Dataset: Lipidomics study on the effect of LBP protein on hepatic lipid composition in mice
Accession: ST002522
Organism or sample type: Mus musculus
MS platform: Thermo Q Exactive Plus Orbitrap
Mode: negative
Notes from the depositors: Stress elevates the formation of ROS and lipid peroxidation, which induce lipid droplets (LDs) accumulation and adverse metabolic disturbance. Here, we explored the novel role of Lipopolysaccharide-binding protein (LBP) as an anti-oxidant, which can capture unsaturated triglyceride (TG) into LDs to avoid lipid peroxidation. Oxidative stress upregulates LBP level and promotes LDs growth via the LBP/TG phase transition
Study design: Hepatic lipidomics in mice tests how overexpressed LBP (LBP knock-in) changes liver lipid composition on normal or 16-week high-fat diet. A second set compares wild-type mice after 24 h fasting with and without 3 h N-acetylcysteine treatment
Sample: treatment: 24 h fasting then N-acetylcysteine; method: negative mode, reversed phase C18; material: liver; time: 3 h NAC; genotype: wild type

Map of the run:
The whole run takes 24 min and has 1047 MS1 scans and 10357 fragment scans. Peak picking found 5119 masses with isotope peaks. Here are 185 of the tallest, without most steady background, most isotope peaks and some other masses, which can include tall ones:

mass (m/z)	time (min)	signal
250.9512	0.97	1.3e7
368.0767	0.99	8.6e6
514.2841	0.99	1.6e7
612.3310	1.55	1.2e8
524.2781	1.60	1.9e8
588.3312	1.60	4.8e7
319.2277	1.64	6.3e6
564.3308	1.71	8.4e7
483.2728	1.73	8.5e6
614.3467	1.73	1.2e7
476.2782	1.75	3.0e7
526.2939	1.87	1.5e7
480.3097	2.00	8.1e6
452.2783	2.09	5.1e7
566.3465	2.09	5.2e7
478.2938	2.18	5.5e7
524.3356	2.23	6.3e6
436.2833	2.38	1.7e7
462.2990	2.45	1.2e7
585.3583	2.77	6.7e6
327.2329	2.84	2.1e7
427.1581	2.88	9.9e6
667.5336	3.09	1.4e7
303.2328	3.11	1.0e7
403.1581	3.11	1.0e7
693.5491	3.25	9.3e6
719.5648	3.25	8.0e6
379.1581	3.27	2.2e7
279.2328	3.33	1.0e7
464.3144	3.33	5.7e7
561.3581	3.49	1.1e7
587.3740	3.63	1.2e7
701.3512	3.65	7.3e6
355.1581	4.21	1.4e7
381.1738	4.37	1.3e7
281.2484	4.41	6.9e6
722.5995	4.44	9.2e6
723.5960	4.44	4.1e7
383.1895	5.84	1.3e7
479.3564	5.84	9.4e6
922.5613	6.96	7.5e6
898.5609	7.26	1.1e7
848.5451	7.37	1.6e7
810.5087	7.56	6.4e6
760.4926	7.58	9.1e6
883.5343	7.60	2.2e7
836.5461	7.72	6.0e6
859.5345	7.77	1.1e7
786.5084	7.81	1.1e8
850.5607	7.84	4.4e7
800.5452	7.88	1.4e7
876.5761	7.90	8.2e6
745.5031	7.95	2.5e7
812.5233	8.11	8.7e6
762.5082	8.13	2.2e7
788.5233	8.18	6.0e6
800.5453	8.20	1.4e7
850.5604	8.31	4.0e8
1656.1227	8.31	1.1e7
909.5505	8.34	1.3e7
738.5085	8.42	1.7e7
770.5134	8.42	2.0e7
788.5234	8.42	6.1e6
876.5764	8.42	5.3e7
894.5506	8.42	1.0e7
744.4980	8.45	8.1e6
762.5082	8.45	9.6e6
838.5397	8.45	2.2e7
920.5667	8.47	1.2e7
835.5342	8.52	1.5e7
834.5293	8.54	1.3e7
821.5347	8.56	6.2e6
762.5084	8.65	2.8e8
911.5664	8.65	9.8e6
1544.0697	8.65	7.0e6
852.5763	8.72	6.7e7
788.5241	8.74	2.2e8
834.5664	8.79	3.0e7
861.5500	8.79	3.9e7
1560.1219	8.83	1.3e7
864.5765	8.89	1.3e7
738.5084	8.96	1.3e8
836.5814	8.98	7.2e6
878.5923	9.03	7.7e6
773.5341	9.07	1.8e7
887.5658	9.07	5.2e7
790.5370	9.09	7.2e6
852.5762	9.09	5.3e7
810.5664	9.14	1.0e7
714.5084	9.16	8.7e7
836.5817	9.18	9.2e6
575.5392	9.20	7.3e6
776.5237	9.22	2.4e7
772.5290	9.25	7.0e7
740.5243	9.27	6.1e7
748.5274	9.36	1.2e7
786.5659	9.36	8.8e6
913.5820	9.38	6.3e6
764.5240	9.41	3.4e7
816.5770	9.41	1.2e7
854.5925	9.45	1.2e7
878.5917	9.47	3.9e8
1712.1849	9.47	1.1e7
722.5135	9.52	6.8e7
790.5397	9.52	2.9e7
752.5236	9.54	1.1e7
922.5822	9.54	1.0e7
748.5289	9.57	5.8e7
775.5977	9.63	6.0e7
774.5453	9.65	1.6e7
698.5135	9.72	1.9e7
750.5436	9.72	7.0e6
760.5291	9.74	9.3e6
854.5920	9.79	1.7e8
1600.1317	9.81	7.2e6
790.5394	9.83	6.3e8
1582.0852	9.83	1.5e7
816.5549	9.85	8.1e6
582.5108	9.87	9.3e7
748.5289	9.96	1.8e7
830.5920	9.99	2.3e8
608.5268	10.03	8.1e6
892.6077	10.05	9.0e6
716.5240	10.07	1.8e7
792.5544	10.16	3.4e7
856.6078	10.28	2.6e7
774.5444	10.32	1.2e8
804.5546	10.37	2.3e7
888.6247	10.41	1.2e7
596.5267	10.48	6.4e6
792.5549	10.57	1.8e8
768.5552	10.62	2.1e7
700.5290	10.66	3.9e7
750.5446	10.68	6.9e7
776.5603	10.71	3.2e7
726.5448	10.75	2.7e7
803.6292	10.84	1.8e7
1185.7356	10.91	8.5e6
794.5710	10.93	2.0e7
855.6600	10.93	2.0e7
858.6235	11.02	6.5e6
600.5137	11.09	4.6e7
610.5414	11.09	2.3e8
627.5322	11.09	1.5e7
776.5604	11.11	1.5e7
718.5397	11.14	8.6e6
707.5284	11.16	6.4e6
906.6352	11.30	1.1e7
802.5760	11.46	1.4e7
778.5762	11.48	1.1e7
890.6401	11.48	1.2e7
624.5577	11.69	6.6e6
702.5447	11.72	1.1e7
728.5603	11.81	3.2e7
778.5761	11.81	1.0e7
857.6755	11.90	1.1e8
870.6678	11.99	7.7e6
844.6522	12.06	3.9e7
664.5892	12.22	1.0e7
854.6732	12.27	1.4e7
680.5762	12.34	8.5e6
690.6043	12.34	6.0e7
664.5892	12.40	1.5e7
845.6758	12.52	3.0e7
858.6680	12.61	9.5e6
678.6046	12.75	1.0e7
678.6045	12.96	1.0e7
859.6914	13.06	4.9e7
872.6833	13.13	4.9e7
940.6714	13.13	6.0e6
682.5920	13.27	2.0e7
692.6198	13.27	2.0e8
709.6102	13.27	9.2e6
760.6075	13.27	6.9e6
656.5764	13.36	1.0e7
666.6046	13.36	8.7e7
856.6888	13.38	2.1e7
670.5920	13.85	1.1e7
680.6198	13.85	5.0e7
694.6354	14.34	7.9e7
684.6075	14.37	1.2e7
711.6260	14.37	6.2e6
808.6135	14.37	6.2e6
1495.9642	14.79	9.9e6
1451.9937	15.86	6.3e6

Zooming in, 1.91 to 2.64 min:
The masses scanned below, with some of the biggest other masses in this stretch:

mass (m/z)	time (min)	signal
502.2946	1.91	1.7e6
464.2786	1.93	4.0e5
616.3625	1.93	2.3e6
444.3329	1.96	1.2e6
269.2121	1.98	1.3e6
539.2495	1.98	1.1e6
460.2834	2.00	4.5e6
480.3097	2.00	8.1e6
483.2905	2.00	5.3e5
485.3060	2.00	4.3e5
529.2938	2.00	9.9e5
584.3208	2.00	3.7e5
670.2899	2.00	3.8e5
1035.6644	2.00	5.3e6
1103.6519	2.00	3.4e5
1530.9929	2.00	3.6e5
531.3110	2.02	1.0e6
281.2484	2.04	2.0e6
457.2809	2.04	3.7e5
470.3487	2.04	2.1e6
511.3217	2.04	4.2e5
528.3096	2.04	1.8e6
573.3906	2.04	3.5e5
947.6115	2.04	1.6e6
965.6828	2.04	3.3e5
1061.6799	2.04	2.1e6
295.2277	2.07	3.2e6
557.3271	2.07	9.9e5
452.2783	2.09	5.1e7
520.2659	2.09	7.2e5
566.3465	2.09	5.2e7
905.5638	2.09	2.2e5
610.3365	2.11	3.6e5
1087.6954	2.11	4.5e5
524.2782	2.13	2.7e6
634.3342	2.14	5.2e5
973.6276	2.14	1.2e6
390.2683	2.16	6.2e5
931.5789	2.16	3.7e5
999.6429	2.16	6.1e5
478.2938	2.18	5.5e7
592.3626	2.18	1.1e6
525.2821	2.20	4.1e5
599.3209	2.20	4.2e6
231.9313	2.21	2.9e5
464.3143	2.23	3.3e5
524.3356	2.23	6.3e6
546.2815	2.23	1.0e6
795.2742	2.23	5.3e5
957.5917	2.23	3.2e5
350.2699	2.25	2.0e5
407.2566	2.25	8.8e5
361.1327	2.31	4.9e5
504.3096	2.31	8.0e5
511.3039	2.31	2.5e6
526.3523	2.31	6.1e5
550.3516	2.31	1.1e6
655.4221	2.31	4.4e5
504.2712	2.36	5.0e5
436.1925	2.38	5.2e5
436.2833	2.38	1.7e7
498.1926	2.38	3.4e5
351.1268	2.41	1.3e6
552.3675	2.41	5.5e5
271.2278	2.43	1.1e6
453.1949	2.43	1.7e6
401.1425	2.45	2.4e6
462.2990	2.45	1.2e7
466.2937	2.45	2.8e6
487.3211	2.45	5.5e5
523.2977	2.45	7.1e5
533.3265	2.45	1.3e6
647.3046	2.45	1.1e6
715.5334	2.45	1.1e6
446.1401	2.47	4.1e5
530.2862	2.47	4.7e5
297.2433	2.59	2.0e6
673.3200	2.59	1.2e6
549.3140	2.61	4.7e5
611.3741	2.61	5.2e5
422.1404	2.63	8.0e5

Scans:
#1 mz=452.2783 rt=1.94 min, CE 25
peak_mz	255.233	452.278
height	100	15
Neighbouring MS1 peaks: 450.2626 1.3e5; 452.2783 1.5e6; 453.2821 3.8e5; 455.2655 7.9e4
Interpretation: Tentatively the lipid LPE 16:0 (C21H44NO7P, [M-H]-).
Annotated peaks: 452.278 C21H43NO7P- precursor; 255.233 C16H31O2- (loss of C5H12NO5P)

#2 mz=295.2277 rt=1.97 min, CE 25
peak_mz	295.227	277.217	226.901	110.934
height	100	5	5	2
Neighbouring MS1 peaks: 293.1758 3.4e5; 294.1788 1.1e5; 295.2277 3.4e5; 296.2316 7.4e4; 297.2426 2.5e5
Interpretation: Ion formula C18H31O3-; adduct and structure open. Possibly formed in the source.

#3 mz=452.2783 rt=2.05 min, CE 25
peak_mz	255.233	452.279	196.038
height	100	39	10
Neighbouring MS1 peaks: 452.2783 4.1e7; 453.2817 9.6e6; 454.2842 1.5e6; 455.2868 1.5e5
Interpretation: Probably LPE 16:0, C21H44NO7P, as [M-H]-.
Annotated peaks: 452.279 C21H43NO7P- precursor; 255.233 C16H31O2- (loss of C5H12NO5P); 196.038 C5H11NO5P-

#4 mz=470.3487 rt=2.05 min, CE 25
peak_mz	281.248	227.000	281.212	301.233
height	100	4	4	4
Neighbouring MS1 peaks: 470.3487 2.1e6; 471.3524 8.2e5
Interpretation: Best ion formula, uncertain: C26H48NO6-.
Annotated peaks: 281.248 C18H33O2- (loss of C8H15NO4)

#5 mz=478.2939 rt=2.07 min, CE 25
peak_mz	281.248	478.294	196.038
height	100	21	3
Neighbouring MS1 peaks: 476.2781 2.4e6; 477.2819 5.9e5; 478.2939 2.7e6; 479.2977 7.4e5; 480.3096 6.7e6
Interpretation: Tentatively the lipid LPE 18:1 (C23H46NO7P, [M-H]-).
Annotated peaks: 478.294 C23H45NO7P- precursor; 281.248 C18H33O2- (loss of C5H12NO5P)

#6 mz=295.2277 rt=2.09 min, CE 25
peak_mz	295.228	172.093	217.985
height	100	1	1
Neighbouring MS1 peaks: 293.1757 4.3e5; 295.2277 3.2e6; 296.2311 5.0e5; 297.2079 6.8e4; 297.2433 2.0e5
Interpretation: Best ion formula, uncertain: C18H31O3-. This scan alone may not settle the call.

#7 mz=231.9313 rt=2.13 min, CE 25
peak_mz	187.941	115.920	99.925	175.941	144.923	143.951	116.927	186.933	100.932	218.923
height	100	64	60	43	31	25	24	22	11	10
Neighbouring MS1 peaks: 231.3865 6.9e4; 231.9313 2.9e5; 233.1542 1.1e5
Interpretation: Reads as inorganic or metal-containing ion.

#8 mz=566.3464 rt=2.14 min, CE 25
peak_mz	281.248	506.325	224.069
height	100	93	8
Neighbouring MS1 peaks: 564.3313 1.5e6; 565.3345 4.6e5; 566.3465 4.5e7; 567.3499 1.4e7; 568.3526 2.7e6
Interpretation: [M+HCOO]- of LPC 18:1, C26H52NO7P (rule-based lipid annotation). The chain is known only by its carbons and double bonds.
Annotated peaks: 506.325 C25H49NO7P- (loss of C2H4O2); 281.248 C18H33O2-; 224.069 C7H15NO5P-

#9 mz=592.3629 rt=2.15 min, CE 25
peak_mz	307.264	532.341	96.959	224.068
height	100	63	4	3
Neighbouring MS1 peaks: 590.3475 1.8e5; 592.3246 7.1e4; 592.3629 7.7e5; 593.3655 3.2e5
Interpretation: lysophosphatidylcholine; LPC 20:2; C28H54NO7P; [M+HCOO]-.
Annotated peaks: 532.341 C27H51NO7P- (loss of C2H4O2); 307.264 C20H35O2-

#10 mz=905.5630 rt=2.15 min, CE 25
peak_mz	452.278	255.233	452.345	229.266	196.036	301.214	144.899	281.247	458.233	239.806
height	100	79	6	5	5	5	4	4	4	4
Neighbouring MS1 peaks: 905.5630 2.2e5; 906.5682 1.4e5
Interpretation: Appears at about the same time as scan 3, and together they fit one molecule, C21H44NO7P, as [M-H]- there and [2M-H]- here. That would make the ion C42H87N2O14P2-.
Annotated peaks: 452.278 C21H43NO7P-; 255.233 C16H31O2-; 229.266 C14H33N2-

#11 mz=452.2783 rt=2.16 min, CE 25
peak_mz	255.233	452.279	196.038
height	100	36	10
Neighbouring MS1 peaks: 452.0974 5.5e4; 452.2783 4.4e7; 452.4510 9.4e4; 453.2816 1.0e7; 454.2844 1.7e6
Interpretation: Probably LPE 16:0, C21H44NO7P, as [M-H]-.
Annotated peaks: 452.279 C21H43NO7P- precursor; 255.233 C16H31O2- (loss of C5H12NO5P); 196.038 C5H11NO5P-

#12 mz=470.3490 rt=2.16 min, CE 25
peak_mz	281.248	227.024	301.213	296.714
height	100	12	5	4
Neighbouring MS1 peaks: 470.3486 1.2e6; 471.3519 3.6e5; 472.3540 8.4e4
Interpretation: Ion formula C26H48NO6-; adduct and structure open. Likely class: Fatty Acyls.
Annotated peaks: 281.248 C18H33O2- (loss of C8H15NO4)

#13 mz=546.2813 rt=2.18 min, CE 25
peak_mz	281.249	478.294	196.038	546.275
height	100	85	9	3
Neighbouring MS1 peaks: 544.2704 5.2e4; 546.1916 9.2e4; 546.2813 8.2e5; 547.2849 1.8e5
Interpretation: Comes out with scan 5, and the two masses fit one molecule, C23H46NO7P, as [M-H]- there and [M-H+HCOONa]- here. So this ion is probably C24H46NNaO9P-.
Annotated peaks: 546.275 C24H46NNaO9P- precursor; 478.294 C23H45NO7P- (loss of CHNaO2); 281.249 C18H33O2-

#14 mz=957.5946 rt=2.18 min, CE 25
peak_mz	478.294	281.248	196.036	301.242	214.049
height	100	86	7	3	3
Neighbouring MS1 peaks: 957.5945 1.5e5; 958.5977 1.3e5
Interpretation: Appears at about the same time as scan 5, and together they fit one molecule, C23H46NO7P, as [M-H]- there and [2M-H]- here. The ion is then C46H91N2O14P2-.
Annotated peaks: 478.294 C23H45NO7P-; 281.248 C18H33O2-

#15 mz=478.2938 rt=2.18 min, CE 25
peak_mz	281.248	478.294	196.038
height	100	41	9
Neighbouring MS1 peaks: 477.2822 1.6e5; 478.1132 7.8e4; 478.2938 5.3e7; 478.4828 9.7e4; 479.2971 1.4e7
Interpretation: Ion formula C23H45NO7P-; adduct and structure open. Likely class: Glycerophospholipids. Possibly formed in the source.
Annotated peaks: 478.294 C23H45NO7P- precursor; 281.248 C18H33O2- (loss of C5H12NO5P); 196.038 C5H11NO5P-

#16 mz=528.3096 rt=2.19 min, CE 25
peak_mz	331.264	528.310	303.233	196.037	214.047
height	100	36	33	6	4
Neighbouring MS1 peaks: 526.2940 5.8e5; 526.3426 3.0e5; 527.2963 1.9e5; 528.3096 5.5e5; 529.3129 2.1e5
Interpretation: Fragments are those of a lysophosphatidylethanolamine. Mass fits LPE 22:4, C27H48NO7P, as [M-H]-.
Annotated peaks: 528.310 C27H47NO7P- precursor; 331.264 C22H35O2- (loss of C5H12NO5P); 303.233 C20H31O2-; 196.037 C5H11NO5P-

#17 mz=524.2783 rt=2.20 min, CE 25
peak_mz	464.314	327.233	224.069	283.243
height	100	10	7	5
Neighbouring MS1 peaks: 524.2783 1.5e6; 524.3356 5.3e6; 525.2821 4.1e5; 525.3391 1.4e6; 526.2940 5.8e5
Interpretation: Best ion formula, uncertain: C27H43NO7P-. Much of the strong signal is not assigned to this ion. The spectrum may be mixed.

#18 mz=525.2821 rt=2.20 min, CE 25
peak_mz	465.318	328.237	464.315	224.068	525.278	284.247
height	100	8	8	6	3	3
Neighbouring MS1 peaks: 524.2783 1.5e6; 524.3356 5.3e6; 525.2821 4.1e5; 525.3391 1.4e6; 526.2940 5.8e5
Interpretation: Ion formula C27H43NO7P-; adduct and structure open. The selected precursor is its M+1 isotope peak. The spectrum may be mixed.

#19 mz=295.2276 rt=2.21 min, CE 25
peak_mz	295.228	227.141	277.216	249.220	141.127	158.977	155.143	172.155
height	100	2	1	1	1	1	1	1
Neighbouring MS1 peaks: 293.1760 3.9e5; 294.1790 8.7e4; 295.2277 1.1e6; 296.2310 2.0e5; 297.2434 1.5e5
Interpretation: Best ion formula, uncertain: C18H31O3-.

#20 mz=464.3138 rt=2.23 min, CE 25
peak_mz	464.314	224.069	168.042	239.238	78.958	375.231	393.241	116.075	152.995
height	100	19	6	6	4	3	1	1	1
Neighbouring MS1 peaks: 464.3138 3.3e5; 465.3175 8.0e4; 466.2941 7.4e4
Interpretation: Ion formula C23H47NO6P-; adduct and structure open.
Annotated peaks: 464.314 C23H47NO6P- precursor; 393.241 C19H38O6P- (loss of C4H9N); 375.231 C19H36O5P- (loss of C4H11NO); 239.238 C16H31O-; 224.069 C7H15NO5P-; 168.042 C4H11NO4P-

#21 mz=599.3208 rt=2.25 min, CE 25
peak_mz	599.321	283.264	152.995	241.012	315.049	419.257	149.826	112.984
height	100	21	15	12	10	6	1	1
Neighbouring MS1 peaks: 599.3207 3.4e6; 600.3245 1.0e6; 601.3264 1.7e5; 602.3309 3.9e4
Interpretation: Lipid: LPI 18:0 (C27H53O12P, [M-H]-).
Annotated peaks: 599.321 C27H52O12P- precursor; 419.257 C21H40O6P- (loss of C6H12O6); 315.049 C9H16O10P-; 283.264 C18H35O2-; 241.012 C6H10O8P-; 152.995 C3H6O5P-

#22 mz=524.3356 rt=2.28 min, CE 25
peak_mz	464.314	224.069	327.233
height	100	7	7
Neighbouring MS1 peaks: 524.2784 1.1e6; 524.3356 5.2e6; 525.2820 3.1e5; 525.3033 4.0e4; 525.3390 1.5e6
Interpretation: Ion formula C25H51NO8P-; adduct and structure open. Likely class: Glycerophospholipids.
Annotated peaks: 464.314 C23H47NO6P- (loss of C2H4O2); 327.233 C22H31O2-; 224.069 C7H15NO5P-

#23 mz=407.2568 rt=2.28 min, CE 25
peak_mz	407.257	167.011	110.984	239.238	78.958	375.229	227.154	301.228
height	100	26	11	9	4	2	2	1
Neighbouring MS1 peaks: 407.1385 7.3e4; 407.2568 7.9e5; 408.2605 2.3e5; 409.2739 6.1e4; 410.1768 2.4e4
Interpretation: Ion formula C20H40O6P-; adduct and structure open.
Annotated peaks: 407.257 C20H40O6P- precursor; 375.229 C19H36O5P- (loss of CH4O); 239.238 C16H31O- (loss of C4H9O5P); 167.011 C4H8O5P-; 110.984 CH4O4P-

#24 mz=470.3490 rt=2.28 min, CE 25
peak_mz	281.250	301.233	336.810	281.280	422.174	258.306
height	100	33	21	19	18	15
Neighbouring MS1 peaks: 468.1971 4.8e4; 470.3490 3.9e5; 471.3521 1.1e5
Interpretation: Best ion formula, uncertain: C26H48NO6-.

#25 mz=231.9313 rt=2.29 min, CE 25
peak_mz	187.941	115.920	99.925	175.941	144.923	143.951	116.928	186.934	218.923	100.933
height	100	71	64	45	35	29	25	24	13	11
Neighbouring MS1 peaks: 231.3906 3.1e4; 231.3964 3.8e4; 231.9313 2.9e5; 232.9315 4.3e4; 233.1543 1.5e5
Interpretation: Reads as inorganic or metal-containing ion.

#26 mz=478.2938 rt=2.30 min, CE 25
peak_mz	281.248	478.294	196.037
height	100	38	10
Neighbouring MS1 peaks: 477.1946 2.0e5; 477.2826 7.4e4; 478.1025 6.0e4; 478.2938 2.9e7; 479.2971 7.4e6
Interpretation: Tentatively the lipid LPE 18:1 (C23H46NO7P, [M-H]-).
Annotated peaks: 478.294 C23H45NO7P- precursor; 281.248 C18H33O2- (loss of C5H12NO5P); 196.037 C5H11NO5P-

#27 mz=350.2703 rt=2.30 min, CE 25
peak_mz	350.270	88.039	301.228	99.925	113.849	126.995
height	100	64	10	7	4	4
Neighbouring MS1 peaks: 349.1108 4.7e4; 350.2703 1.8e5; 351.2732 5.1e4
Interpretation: Best ion formula, uncertain: C21H36NO3-.

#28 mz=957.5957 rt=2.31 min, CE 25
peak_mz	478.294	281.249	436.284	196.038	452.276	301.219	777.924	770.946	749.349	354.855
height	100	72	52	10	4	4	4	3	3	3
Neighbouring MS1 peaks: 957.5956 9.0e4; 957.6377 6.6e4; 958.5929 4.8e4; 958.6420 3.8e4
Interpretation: This mass peaks at the same time as that of scan 5, and together they fit one molecule, C23H46NO7P, as [M-H]- there and [2M-H]- here. So this ion is probably C46H91N2O14P2-.
Annotated peaks: 478.294 C23H45NO7P-; 436.284 C21H43NO6P-; 281.249 C18H33O2-; 196.038 C5H11NO5P-

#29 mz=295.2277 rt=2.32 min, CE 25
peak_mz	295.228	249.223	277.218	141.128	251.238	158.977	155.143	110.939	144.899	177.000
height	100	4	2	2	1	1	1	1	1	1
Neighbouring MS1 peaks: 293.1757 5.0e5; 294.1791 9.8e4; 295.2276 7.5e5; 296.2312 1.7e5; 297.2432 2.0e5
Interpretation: Ion formula C18H31O3-; adduct and structure open.
Annotated peaks: 295.228 C18H31O3- precursor; 277.218 C18H29O2- (loss of H2O); 251.238 C17H31O- (loss of CO2); 249.223 C17H29O- (loss of CH2O2); 141.128 C9H17O- (loss of C9H14O2)

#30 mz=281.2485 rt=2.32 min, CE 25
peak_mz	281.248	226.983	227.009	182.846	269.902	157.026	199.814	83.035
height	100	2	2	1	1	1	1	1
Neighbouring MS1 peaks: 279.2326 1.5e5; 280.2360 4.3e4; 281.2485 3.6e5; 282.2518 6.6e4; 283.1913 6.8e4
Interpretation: Appears at about the same time as scan 8, whose fragments include this mass, so it may be a piece formed before the scan. Going by this scan only: Ion formula C18H33O2-; adduct and structure open. Possibly formed in the source.

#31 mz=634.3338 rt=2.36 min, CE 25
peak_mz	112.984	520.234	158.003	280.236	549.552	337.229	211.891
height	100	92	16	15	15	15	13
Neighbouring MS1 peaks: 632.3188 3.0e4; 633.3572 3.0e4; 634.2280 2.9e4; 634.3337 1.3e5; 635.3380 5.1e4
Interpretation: This mass peaks at the same time as that of scan 8, and the two masses fit one molecule, C26H52NO7P, as [M+HCOO]- there and [M+HCOO+HCOONa]- here. That would make the ion C28H54NNaO11P-.

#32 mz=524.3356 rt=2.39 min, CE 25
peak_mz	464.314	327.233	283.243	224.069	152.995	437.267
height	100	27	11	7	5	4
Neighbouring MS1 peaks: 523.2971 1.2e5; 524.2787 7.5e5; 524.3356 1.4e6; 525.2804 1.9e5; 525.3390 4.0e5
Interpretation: Ion C25H51NO8P-, likely [M+HCOO]- of C24H50NO6P; structure open. Likely class: Glycerophospholipids.
Annotated peaks: 464.314 C23H47NO6P- (loss of C2H4O2); 327.233 C22H31O2-; 283.243 C21H31-; 224.069 C7H15NO5P-; 152.995 C3H6O5P-

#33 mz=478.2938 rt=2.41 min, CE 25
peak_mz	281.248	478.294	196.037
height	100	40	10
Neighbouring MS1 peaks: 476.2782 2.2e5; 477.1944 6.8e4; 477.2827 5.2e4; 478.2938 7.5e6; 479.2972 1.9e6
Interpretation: Tentatively the lipid LPE 18:1 (C23H46NO7P, [M-H]-).
Annotated peaks: 478.294 C23H45NO7P- precursor; 281.248 C18H33O2- (loss of C5H12NO5P); 196.037 C5H11NO5P-

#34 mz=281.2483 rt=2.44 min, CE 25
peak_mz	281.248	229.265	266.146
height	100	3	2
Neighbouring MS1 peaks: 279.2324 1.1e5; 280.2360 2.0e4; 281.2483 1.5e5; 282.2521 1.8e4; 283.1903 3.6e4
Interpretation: This mass peaks at the same time as that of scan 8, which has this ion among its fragments, so it may be a piece formed before the scan. Without that clue: Ion formula C18H33O2-; adduct and structure open. Possibly formed in the source.

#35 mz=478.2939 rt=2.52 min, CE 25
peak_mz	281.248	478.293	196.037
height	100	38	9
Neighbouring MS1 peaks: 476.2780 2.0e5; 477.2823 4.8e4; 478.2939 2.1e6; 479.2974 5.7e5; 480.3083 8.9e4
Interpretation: Tentatively the lipid LPE 18:1 (C23H46NO7P, [M-H]-).
Annotated peaks: 478.293 C23H45NO7P- precursor; 281.248 C18H33O2- (loss of C5H12NO5P); 196.037 C5H11NO5P-

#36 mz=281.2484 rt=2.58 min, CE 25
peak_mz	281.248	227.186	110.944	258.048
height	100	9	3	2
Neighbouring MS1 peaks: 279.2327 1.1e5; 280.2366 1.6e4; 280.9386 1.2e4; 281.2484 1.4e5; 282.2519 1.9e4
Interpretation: This mass peaks at the same time as that of scan 8, which has this ion among its fragments, so it may be a piece broken off in the ion source. From this scan alone: Best ion formula, uncertain: C18H33O2-. Possibly formed in the source.

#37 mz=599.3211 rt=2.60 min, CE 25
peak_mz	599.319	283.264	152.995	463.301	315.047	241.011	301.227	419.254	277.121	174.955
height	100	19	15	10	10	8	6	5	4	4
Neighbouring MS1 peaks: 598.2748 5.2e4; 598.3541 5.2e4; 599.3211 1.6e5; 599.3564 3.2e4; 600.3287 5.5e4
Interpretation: Lipid: LPI 18:0 (C27H53O12P, [M-H]-).
Annotated peaks: 599.319 C27H52O12P- precursor; 283.264 C18H35O2-; 277.121 C12H22O5P-; 241.011 C6H10O8P-; 152.995 C3H6O5P-

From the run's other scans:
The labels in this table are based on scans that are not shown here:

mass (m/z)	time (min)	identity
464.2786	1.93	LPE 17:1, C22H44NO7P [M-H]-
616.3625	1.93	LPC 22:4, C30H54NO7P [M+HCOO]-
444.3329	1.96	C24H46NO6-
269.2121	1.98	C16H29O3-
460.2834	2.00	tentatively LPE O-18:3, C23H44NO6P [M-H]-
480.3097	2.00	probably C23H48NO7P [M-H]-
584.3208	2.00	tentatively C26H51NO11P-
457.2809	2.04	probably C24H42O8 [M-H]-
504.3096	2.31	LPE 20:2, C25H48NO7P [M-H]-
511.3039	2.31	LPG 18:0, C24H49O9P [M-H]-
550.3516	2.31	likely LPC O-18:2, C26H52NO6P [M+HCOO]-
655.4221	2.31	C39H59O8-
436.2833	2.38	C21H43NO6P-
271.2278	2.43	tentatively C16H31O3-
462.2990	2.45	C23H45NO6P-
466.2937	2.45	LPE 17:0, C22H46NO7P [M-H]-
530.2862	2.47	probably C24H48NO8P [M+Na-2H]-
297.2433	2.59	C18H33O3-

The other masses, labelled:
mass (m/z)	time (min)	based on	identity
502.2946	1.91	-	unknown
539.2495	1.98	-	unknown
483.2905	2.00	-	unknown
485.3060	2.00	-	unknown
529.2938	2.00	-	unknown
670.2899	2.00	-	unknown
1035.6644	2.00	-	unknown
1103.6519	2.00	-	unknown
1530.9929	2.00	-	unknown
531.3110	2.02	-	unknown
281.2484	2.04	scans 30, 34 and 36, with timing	C18H33O2-, probably an in-source fragment of the molecule that gives 566.3465 (LPC 18:1)
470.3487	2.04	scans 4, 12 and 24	tentatively C26H48NO6-
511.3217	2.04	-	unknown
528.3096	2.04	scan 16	LPE 22:4, C27H48NO7P [M-H]-
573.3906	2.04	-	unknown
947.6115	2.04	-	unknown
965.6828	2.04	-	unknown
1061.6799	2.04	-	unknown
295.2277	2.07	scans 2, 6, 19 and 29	probably C18H31O3-
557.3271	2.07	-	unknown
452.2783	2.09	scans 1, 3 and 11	likely LPE 16:0, C21H44NO7P [M-H]-
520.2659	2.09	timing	probably [M-H+HCOONa]- of the molecule that gives 452.2783 (likely LPE 16:0)
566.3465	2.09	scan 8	LPC 18:1, C26H52NO7P [M+HCOO]-
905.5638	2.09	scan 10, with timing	probably [2M-H]- of the molecule that gives 452.2783 (likely LPE 16:0)
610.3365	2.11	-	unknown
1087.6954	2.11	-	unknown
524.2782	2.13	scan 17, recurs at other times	tentatively C27H43NO7P- (the spectrum may be mixed) (perhaps background, or a peak's tail)
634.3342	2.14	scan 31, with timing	probably [M+HCOO+HCOONa]- of the molecule that gives 566.3465 (LPC 18:1)
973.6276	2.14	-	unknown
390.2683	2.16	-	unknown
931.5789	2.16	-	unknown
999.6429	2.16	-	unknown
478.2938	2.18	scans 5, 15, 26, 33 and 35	tentatively LPE 18:1, C23H46NO7P [M-H]-
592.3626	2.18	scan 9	LPC 20:2, C28H54NO7P [M+HCOO]-
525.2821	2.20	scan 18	perhaps an isotope peak of C27H43NO7P-
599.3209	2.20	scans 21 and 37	LPI 18:0, C27H53O12P [M-H]-
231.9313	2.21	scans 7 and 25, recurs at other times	probably an inorganic or metal-containing ion (perhaps background, or a peak's tail)
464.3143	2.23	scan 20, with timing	C23H47NO6P-, probably an in-source fragment of the molecule that gives 524.3356 (C24H50NO6P)
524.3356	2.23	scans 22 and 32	probably C24H50NO6P [M+HCOO]-
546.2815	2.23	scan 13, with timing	probably [M-H+HCOONa]- of the molecule that gives 478.2938 (tentatively LPE 18:1)
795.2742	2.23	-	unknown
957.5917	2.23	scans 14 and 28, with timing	probably [2M-H]- of the molecule that gives 478.2938 (tentatively LPE 18:1)
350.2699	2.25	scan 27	tentatively C21H36NO3-
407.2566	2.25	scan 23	C20H40O6P-
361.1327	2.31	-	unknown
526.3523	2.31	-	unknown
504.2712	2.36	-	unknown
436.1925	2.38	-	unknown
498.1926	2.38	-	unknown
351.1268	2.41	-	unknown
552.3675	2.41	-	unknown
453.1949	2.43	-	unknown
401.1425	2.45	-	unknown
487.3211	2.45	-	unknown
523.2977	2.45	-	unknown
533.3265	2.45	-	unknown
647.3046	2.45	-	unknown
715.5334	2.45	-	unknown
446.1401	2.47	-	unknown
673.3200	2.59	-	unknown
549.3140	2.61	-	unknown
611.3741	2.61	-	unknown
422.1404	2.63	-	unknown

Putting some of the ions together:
- At 2.09 min, 3 masses probably come from one molecule, LPC 18:1 (C26H52NO7P): 566.3465 [M+HCOO]-, 634.3342 [M+HCOO+HCOONa]- and 281.2484 fragment.
- At 2.09 min, 3 masses probably come from one molecule, likely LPE 16:0 (C21H44NO7P): 452.2783 [M-H]-, 520.2659 [M-H+HCOONa]- and 905.5638 [2M-H]-.
- At 2.18 min, 3 masses probably come from one molecule, tentatively LPE 18:1 (C23H46NO7P): 478.2938 [M-H]-, 546.2815 [M-H+HCOONa]- and 957.5917 [2M-H]-.
- At 2.23 min, 2 masses probably come from one molecule, C24H50NO6P: 524.3356 [M+HCOO]- and 464.3143 fragment.